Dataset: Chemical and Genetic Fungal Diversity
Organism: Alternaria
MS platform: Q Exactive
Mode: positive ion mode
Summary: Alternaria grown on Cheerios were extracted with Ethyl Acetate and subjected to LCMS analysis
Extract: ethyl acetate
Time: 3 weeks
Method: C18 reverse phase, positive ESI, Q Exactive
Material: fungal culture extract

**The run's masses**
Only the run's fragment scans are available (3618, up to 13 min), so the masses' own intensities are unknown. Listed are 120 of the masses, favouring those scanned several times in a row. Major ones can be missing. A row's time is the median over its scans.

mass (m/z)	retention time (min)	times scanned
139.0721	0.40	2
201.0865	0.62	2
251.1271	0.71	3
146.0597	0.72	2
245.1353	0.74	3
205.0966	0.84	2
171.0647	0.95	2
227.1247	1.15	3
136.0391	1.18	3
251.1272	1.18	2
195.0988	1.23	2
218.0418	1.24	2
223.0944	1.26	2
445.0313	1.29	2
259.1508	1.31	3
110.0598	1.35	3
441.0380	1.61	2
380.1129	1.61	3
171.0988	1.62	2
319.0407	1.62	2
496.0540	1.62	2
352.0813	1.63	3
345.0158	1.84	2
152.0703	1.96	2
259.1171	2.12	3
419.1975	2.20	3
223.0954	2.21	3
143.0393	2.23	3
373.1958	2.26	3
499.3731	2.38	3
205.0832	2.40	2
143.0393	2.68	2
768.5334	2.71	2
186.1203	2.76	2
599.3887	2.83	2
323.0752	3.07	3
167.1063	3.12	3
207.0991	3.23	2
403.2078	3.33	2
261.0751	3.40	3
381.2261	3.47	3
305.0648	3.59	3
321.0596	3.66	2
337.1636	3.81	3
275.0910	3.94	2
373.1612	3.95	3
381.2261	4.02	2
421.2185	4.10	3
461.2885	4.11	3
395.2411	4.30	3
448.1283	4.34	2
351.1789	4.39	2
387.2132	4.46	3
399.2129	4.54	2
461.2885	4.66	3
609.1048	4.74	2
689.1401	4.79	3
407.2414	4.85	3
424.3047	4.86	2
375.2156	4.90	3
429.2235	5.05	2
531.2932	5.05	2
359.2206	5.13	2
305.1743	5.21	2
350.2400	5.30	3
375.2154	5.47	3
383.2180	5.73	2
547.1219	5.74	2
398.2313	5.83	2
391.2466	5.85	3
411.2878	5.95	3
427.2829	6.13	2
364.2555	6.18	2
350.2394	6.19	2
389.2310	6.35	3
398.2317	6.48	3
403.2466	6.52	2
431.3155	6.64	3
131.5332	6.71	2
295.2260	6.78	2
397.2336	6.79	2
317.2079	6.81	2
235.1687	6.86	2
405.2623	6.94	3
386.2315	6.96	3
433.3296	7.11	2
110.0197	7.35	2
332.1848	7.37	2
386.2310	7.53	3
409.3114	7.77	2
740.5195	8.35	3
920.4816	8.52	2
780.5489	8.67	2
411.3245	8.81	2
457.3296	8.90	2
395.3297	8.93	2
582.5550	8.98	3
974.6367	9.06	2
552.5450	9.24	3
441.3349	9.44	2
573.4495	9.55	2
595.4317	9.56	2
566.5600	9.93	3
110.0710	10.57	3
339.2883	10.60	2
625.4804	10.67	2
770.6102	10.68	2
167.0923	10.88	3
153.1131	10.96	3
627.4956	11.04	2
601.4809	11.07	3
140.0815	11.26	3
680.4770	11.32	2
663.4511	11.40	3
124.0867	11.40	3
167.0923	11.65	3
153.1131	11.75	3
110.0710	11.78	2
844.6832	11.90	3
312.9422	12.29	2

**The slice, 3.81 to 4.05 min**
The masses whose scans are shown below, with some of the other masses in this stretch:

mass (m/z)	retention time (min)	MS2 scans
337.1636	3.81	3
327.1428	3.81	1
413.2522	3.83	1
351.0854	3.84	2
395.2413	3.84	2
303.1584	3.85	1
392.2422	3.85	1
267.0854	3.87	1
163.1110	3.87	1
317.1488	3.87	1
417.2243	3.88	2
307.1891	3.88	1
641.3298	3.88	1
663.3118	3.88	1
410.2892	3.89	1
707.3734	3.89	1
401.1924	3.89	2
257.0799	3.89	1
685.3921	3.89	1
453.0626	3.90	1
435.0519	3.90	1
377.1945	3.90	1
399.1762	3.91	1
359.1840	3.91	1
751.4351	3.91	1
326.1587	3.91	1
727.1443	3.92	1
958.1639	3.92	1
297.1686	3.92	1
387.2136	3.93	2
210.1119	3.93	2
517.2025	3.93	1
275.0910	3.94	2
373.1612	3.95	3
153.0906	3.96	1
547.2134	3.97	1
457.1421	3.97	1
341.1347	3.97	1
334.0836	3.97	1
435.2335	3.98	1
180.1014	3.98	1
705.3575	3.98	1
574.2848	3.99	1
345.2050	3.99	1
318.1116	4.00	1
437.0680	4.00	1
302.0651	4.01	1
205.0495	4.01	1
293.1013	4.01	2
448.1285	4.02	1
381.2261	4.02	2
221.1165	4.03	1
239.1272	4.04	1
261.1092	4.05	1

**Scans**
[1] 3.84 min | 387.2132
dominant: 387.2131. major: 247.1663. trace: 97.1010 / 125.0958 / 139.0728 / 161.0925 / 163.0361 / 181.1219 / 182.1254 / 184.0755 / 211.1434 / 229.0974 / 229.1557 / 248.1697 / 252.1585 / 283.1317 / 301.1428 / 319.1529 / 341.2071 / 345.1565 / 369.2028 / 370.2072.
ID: C21H32NaO5+; most likely C21H32O5 as [M+Na]+. No structure assigned.
Peak assignments: 163.0361 C7H8NaO3+ | 181.1219 C11H17O2+ | 229.1557 C14H22NaO+ | 247.1663 C14H24NaO2+ | 369.2028 C21H30NaO4+ | 387.2131 C21H32NaO5+ precursor
Chance of each structure for C21H32O5 [M+Na]+: BCA 2, CC(=CCCC(C)C1=CCC(C)(O)C1CC1=C(O)C(O)CCC1=O)CO 0.07 | Talarolutin B, CC1CC(=O)C2=C(O1)OC1(C)CCC3C(C)(C)C(O)CC(O)C3(C)C1C2 0.07 | Tricycloalternarene 6a, CC(CCC(O)C(C)(C)O)C1=CCC2(C)OC3=C(CC12)C(=O)CCC3O 0.04 | none of these 0.82

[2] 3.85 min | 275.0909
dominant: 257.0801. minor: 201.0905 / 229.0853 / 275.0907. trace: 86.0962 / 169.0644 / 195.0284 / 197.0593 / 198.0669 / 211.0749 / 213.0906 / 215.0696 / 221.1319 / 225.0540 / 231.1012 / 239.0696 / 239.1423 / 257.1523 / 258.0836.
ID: The ion is C15H15O5+.
Peak assignments: 201.0905 C13H13O2+ | 211.0749 C14H11O2+ | 229.0853 C14H13O3+ | 239.0696 C15H11O3+ | 257.0801 C15H13O4+ | 275.0907 C15H15O5+ precursor

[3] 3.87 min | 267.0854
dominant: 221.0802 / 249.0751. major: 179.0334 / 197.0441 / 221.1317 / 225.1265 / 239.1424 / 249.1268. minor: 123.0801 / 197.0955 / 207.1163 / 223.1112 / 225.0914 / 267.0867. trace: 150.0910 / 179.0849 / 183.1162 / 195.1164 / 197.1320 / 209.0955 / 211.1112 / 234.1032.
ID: C13H15O6+; most likely C13H14O6 as [M+H]+. No structure assigned.
Peak assignments: 123.0801 C8H11O+ | 179.0334 C9H7O4+ | 197.0441 C9H9O5+ | 221.0802 C12H13O4+ | 249.0751 C13H13O5+ | 267.0867 C13H15O6+ precursor

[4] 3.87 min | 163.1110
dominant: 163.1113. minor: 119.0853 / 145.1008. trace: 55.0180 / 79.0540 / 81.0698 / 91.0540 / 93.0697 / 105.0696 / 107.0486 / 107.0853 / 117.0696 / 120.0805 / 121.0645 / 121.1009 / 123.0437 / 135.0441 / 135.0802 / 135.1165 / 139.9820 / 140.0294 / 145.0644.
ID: The ion is C11H15O+.
Peak assignments: 55.0180 C3H3O+ | 79.0540 C6H7+ | 81.0698 C6H9+ | 91.0540 C7H7+ | 93.0697 C7H9+ | 105.0696 C8H9+ | 107.0486 C7H7O+ | 107.0853 C8H11+ | 117.0696 C9H9+ | 119.0853 C9H11+ | 121.0645 C8H9O+ | 135.0802 C9H11O+ | 135.1165 C10H15+ | 145.1008 C11H13+ | 163.1113 C11H15O+ precursor

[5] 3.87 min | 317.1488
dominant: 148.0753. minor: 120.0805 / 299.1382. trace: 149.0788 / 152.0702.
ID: Ion formula probably C17H21N2O4+.
Peak assignments: 120.0805 C8H10N+ | 148.0753 C9H10NO+ | 299.1382 C17H19N2O3+

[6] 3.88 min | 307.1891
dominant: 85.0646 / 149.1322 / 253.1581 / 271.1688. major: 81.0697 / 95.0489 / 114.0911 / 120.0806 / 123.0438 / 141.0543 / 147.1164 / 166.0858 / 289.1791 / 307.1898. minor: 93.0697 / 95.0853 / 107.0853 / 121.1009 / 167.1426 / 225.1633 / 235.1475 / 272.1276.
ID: Precursor loses H2O to 289.1791, 2 H2O to 271.1688, 3 H2O to 253.1581. Low-mass fragments fit 167.1426 C11H19O+, 149.1322 C11H17+, 147.1164 C11H15+, 141.0543 C7H9O3+, 123.0438 C7H7O2+, 120.0806 C8H10N+, 114.0911 C6H12NO+, 107.0853 C8H11+, 95.0853 C7H11+, 95.0489 C6H7O+, 93.0697 C7H9+, 85.0646 C5H9O+, 81.0697 C6H9+.

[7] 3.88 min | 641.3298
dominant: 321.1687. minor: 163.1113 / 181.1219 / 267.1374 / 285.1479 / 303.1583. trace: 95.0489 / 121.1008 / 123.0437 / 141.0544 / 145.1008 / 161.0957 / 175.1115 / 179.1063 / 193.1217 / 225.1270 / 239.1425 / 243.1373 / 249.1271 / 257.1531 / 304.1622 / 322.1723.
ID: The ion is C36H49O10+.
Peak assignments: 123.0437 C7H7O2+ | 141.0544 C7H9O3+ | 145.1008 C11H13+ | 161.0957 C11H13O+ | 163.1113 C11H15O+ | 175.1115 C12H15O+ | 181.1219 C11H17O2+ | 239.1425 C17H19O+ | 257.1531 C17H21O2+ | 267.1374 C18H19O2+ | 285.1479 C18H21O3+ | 303.1583 C18H23O4+ | 321.1687 C18H25O5+

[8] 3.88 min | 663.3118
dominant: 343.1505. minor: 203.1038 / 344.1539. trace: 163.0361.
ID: The ion is C36H48NaO10+.
Peak assignments: 163.0361 C7H8NaO3+ | 203.1038 C11H16NaO2+ | 343.1505 C18H24NaO5+

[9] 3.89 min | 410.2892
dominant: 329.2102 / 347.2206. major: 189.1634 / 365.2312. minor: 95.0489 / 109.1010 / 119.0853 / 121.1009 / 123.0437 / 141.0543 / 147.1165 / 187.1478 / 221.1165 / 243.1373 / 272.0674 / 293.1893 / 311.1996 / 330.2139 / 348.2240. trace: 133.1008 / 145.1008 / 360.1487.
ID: C23H40NO5+; most likely C23H36O5 as [M+NH4]+. No structure assigned. Class: Prenol lipids.
Peak assignments: 95.0489 C6H7O+ | 109.1010 C8H13+ | 119.0853 C9H11+ | 123.0437 C7H7O2+ | 133.1008 C10H13+ | 141.0543 C7H9O3+ | 145.1008 C11H13+ | 147.1165 C11H15+ | 187.1478 C14H19+ | 189.1634 C14H21+ | 221.1165 C13H17O3+ | 293.1893 C21H25O+ | 311.1996 C21H27O2+ | 329.2102 C21H29O3+ | 347.2206 C21H31O4+ | 365.2312 C21H33O5+

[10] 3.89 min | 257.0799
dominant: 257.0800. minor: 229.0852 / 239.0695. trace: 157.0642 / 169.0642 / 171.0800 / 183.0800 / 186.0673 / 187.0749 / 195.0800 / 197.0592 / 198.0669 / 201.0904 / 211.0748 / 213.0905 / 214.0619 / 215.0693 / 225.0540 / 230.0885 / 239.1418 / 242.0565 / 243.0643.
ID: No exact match. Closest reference: (R)Semivioxanthin, COc1cc(O)c2c(O)c3c(cc2c1)CC(C)OC3=O ([M+H]+ 275.0914), shifted by -18.0106 (-H2O). (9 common, 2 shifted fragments) That gives C15H13O4+. Treat the relationship as a lead only.
Peak assignments: 183.0800 C13H11O+ | 187.0749 C12H11O2+ | 197.0592 C13H9O2+ | 198.0669 C13H10O2+• | 201.0904 C13H13O2+ | 211.0748 C14H11O2+ | 214.0619 C13H10O3+• | 225.0540 C14H9O3+ | 229.0852 C14H13O3+ | 239.0695 C15H11O3+ | 242.0565 C14H10O4+• | 257.0800 C15H13O4+ precursor

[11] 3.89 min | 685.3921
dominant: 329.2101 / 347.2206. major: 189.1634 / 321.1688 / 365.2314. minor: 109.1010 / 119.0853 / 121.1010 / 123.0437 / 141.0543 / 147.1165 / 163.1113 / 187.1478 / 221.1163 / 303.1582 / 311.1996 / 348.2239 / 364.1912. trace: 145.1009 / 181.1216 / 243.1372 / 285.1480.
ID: Ranked ion formulas (unconfirmed): C39H57O10+, score 0.81. Top candidate: [M+H]+ of C39H56O10. If C39H57O10+: fragments: 365.2314 C21H33O5+, 347.2206 C21H31O4+, 329.2101 C21H29O3+, 321.1688 C18H25O5+, 311.1996 C21H27O2+, 303.1582 C18H23O4+, 285.1480 C18H21O3+, 243.1372 C16H19O2+, 221.1163 C13H17O3+, 189.1634 C14H21+, 187.1478 C14H19+, 181.1216 C11H17O2+, 163.1113 C11H15O+, 147.1165 C11H15+, 145.1009 C11H13+, 141.0543 C7H9O3+, 123.0437 C7H7O2+, 119.0853 C9H11+, 109.1010 C8H13+.

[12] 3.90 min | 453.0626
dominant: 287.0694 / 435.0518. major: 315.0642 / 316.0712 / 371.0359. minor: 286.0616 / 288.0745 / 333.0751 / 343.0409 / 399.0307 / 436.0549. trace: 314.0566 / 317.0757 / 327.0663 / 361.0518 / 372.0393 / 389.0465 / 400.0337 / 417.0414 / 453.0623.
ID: C23H17O8S+; most likely C23H16O8S as [M+H]+. No structure assigned.
Peak assignments: 286.0616 C19H10O3+• | 287.0694 C19H11O3+ | 315.0642 C20H11O4+ | 333.0751 C20H13O5+ | 343.0409 C21H11O3S+ | 389.0465 C22H13O5S+ | 417.0414 C23H13O6S+ | 435.0518 C23H15O7S+ | 453.0623 C23H17O8S+ precursor

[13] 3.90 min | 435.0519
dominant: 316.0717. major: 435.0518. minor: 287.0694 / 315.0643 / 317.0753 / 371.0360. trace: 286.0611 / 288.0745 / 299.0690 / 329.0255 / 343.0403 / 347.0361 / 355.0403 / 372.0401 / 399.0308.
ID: Appears at about the same time as scan 12, and the two masses fit one molecule, C23H16O8S, as [M+H]+ there and [M+H-H2O]+ here. So this ion is probably C23H15O7S+.
Peak assignments: 287.0694 C19H11O3+ | 315.0643 C20H11O4+ | 316.0717 C20H12O4+• | 347.0361 C20H11O4S+ | 435.0518 C23H15O7S+ precursor

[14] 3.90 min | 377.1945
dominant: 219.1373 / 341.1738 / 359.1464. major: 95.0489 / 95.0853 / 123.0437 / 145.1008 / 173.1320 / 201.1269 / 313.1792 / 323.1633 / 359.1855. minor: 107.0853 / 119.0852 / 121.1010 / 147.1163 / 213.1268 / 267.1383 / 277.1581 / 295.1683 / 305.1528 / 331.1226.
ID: C21H29O6+; most likely C21H28O6 as [M+H]+. No structure assigned.
Peak assignments: 95.0489 C6H7O+ | 95.0853 C7H11+ | 107.0853 C8H11+ | 119.0852 C9H11+ | 123.0437 C7H7O2+ | 145.1008 C11H13+ | 147.1163 C11H15+ | 173.1320 C13H17+ | 201.1269 C14H17O+ | 213.1268 C15H17O+ | 219.1373 C14H19O2+ | 267.1383 C18H19O2+ | 277.1581 C20H21O+ | 295.1683 C20H23O2+ | 305.1528 C21H21O2+ | 313.1792 C20H25O3+ | 323.1633 C21H23O3+ | 341.1738 C21H25O4+ | 359.1855 C21H27O5+

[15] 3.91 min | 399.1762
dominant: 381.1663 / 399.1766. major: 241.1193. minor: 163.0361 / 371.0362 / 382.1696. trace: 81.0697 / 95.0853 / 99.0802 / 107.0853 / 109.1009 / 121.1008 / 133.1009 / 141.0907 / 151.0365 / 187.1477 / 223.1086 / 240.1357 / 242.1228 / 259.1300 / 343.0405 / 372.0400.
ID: Comes out with scan 14, and together they fit one molecule, C21H28O6, as [M+H]+ there and [M+Na]+ here. Without that clue: Precursor loses H2O to 381.1663. Ranked ion formulas (unconfirmed): C21H28NaO6+, score 0.75. Top candidate: [M+Na]+ of C21H28O6. If C21H28NaO6+: fragment formulas: 381.1663 C21H26NaO5+, 259.1300 C14H20NaO3+, 241.1193 C14H18NaO2+, 223.1086 C14H16NaO+, 163.0361 C7H8NaO3+, 151.0365 C6H8NaO3+, 99.0802 C6H11O+, 95.0853 C7H11+.

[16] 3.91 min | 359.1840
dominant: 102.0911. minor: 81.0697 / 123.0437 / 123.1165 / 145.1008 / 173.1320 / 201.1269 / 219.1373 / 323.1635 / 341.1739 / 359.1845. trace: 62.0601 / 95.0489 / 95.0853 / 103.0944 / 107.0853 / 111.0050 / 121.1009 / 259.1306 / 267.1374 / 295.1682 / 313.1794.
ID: Appears at about the same time as scan 14, and the two masses fit one molecule, C21H28O6, as [M+H]+ there and [M+H-H2O]+ here. That would make the ion C21H27O5+.
Peak assignments: 81.0697 C6H9+ | 95.0489 C6H7O+ | 95.0853 C7H11+ | 107.0853 C8H11+ | 123.0437 C7H7O2+ | 123.1165 C9H15+ | 145.1008 C11H13+ | 173.1320 C13H17+ | 201.1269 C14H17O+ | 219.1373 C14H19O2+ | 267.1374 C18H19O2+ | 295.1682 C20H23O2+ | 313.1794 C20H25O3+ | 323.1635 C21H23O3+ | 341.1739 C21H25O4+ | 359.1845 C21H27O5+ precursor

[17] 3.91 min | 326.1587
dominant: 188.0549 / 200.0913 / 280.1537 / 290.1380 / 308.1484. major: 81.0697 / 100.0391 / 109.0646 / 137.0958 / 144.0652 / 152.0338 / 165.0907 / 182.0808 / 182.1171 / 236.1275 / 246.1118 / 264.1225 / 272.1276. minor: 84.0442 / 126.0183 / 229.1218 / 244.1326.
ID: C16H24NO6+; most likely C16H23NO6 as [M+H]+. No structure assigned.
Peak assignments: 81.0697 C6H9+ | 84.0442 C4H6NO+ | 100.0391 C4H6NO2+ | 109.0646 C7H9O+ | 126.0183 C5H4NO3+ | 137.0958 C9H13O+ | 144.0652 C6H10NO3+ | 152.0338 C7H6NO3+ | 165.0907 C10H13O2+ | 182.0808 C9H12NO3+ | 182.1171 C10H16NO2+ | 188.0549 C7H10NO5+ | 200.0913 C9H14NO4+ | 229.1218 C15H17O2+ | 236.1275 C13H18NO3+ | 244.1326 C15H18NO2+ | 246.1118 C14H16NO3+ | 264.1225 C14H18NO4+ | 272.1276 C16H18NO3+ | 280.1537 C15H22NO4+ | 290.1380 C16H20NO4+ | 308.1484 C16H22NO5+

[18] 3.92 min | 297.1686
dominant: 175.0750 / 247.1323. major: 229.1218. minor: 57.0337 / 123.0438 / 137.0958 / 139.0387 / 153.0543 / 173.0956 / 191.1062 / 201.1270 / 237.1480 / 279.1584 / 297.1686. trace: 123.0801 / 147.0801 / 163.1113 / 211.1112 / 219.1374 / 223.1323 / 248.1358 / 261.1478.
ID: The ion is C16H25O5+.
Peak assignments: 57.0337 C3H5O+ | 123.0438 C7H7O2+ | 123.0801 C8H11O+ | 137.0958 C9H13O+ | 139.0387 C7H7O3+ | 147.0801 C10H11O+ | 153.0543 C8H9O3+ | 163.1113 C11H15O+ | 191.1062 C12H15O2+ | 201.1270 C14H17O+ | 211.1112 C15H15O+ | 219.1374 C14H19O2+ | 223.1323 C13H19O3+ | 229.1218 C15H17O2+ | 237.1480 C14H21O3+ | 247.1323 C15H19O3+ | 261.1478 C16H21O3+ | 279.1584 C16H23O4+ | 297.1686 C16H25O5+ precursor

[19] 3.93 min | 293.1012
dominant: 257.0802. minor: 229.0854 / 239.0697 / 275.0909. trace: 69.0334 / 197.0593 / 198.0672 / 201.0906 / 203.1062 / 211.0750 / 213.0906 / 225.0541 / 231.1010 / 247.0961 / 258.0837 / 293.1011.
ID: C15H16O6, seen as [M+H]+. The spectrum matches Altenuene, COc1cc(O)c2c(c1)C1=CC(O)C(O)CC1(C)OC2=O (MSI level 2). Isomers are not excluded. Belongs to Organoheterocyclic compounds > Benzopyrans.
Peak assignments: 197.0593 C13H9O2+ | 201.0906 C13H13O2+ | 203.1062 C13H15O2+ | 211.0750 C14H11O2+ | 213.0906 C14H13O2+ | 225.0541 C14H9O3+ | 229.0854 C14H13O3+ | 231.1010 C14H15O3+ | 239.0697 C15H11O3+ | 247.0961 C14H15O4+ | 257.0802 C15H13O4+ | 275.0909 C15H15O5+ | 293.1011 C15H17O6+ precursor

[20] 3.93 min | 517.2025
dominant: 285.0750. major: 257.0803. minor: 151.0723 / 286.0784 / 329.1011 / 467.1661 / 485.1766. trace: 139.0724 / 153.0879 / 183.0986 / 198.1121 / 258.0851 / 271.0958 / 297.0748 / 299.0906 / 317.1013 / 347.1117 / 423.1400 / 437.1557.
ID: Precursor loses CH4O to 485.1766.

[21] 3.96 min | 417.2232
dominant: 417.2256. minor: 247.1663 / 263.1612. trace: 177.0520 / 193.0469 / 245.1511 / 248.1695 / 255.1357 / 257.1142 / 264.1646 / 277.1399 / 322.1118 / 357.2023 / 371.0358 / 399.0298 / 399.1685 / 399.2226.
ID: C22H34NaO6+; most likely C22H34O6 as [M+Na]+. No structure assigned. Class: Prenol lipids.
Peak assignments: 177.0520 C8H10NaO3+ | 193.0469 C8H10NaO4+ | 245.1511 C14H22NaO2+ | 247.1663 C14H24NaO2+ | 263.1612 C14H24NaO3+ | 417.2256 C22H34NaO6+ precursor
Chance of each structure for C22H34O6 [M+Na]+: Guignardone W, COC1CC(O)C2=C(CC3C(C(C)=CCC(O)C(C)(C)O)CCC3(C)O2)C1=O 0.15 | none of these 0.85

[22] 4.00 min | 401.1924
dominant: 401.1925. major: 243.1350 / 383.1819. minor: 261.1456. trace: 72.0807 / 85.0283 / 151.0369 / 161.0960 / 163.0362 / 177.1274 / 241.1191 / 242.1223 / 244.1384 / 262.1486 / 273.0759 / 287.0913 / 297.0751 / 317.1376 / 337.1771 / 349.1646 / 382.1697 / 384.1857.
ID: C21H30NaO6+; most likely C21H30O6 as [M+Na]+. No structure assigned.
Peak assignments: 163.0362 C7H8NaO3+ | 243.1350 C14H20NaO2+ | 261.1456 C14H22NaO3+ | 383.1819 C21H28NaO5+ | 401.1925 C21H30NaO6+ precursor
Chance of each structure for C21H30O6 [M+Na]+: CC1CC(=O)C2=C(O1)OC1(C)CCC3(O)C(C)(C)C(O)CC(=O)C3(C)C1C2 0.07 | C=CC1(C)C2CC3=C(OC(C)CC3=O)OC2(C)CCC1(O)C(C)(C)C(=O)O 0.04 | CC1CC(=O)C2=C(O1)OC1(C)C(O)CC3C(C)(C)C(O)CC(=O)C3(C)C1C2 0.03 | none of these 0.86

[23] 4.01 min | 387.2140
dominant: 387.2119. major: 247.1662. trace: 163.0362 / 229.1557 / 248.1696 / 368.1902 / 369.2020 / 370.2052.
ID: C21H32NaO5+; most likely C21H32O5 as [M+Na]+. No structure assigned.
Peak assignments: 163.0362 C7H8NaO3+ | 229.1557 C14H22NaO+ | 247.1662 C14H24NaO2+ | 369.2020 C21H30NaO4+ | 387.2119 C21H32NaO5+ precursor
Chance of each structure for C21H32O5 [M+Na]+: BCA 2, CC(=CCCC(C)C1=CCC(C)(O)C1CC1=C(O)C(O)CCC1=O)CO 0.08 | Talarolutin B, CC1CC(=O)C2=C(O1)OC1(C)CCC3C(C)(C)C(O)CC(O)C3(C)C1C2 0.07 | Tricycloalternarene 6a, CC(CCC(O)C(C)(C)O)C1=CCC2(C)OC3=C(CC12)C(=O)CCC3O 0.04 | none of these 0.81

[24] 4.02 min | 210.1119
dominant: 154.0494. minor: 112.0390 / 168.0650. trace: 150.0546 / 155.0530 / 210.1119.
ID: C11H16NO3+; most likely C11H15NO3 as [M+H]+. No structure assigned.
Peak assignments: 112.0390 C5H6NO2+ | 150.0546 C8H8NO2+ | 154.0494 C7H8NO3+ | 168.0650 C8H10NO3+ | 210.1119 C11H16NO3+ precursor

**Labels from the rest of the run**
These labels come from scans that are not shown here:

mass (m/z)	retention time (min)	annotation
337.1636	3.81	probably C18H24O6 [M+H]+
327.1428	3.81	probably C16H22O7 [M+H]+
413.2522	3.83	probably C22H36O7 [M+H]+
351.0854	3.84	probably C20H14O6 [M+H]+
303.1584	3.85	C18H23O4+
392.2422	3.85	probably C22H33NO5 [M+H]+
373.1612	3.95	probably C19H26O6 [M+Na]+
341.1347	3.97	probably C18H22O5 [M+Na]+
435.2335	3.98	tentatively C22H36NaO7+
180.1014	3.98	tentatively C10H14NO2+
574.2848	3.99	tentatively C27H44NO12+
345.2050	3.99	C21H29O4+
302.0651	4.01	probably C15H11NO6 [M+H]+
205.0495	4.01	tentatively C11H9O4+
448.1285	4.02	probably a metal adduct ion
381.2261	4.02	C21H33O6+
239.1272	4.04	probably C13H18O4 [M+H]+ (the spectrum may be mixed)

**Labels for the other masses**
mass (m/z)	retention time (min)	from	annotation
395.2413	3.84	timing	probably [M+H]+ of the molecule that gives 417.2243 (C22H34O6)
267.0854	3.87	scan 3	probably C13H14O6 [M+H]+
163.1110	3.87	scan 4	C11H15O+
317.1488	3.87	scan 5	tentatively C17H21N2O4+
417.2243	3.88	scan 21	probably C22H34O6 [M+Na]+
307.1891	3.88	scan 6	not assigned
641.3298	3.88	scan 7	C36H49O10+
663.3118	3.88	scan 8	C36H48NaO10+
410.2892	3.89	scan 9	probably C23H36O5 [M+NH4]+
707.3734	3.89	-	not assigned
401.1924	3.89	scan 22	probably C21H30O6 [M+Na]+
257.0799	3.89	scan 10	C15H13O4+
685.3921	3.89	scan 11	not assigned
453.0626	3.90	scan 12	probably C23H16O8S [M+H]+
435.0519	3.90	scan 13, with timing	probably [M+H-H2O]+ of the molecule that gives 453.0626 (C23H16O8S)
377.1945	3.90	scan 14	probably C21H28O6 [M+H]+
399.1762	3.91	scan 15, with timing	probably [M+Na]+ of the molecule that gives 377.1945 (C21H28O6)
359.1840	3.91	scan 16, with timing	probably [M+H-H2O]+ of the molecule that gives 377.1945 (C21H28O6)
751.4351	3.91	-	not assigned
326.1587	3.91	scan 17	probably C16H23NO6 [M+H]+
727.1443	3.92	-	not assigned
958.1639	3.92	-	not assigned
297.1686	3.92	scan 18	C16H25O5+
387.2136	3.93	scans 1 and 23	probably C21H32O5 [M+Na]+
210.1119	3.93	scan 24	probably C11H15NO3 [M+H]+
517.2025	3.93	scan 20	not assigned
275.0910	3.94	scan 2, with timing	probably [M+H-H2O]+ of the molecule that gives 293.1013 (putatively Altenuene)
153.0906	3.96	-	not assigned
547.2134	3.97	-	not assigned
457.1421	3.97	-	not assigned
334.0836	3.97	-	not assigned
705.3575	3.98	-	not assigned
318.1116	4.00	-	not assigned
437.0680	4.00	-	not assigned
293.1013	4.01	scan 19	putatively Altenuene, C15H16O6 [M+H]+
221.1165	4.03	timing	probably [M+H-H2O]+ of the molecule that gives 239.1272 (C13H18O4)
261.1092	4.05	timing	probably [M+Na]+ of the molecule that gives 239.1272 (C13H18O4)

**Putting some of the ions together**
- At 3.88 min, 2 masses probably come from one molecule, C22H34O6: 417.2243 [M+Na]+ and 395.2413 [M+H]+.
- At 3.90 min, 2 masses probably come from one molecule, C23H16O8S: 453.0626 [M+H]+ and 435.0519 [M+H-H2O]+.
- At 3.90 min, 3 masses probably come from one molecule, C21H28O6: 377.1945 [M+H]+, 399.1762 [M+Na]+ and 359.1840 [M+H-H2O]+.
- At 4.01 min, 2 masses probably come from one molecule, putatively Altenuene (C15H16O6): 293.1013 [M+H]+ and 275.0910 [M+H-H2O]+.
- At 4.04 min, 3 masses probably come from one molecule, C13H18O4: 239.1272 [M+H]+, 261.1092 [M+Na]+ and 221.1165 [M+H-H2O]+.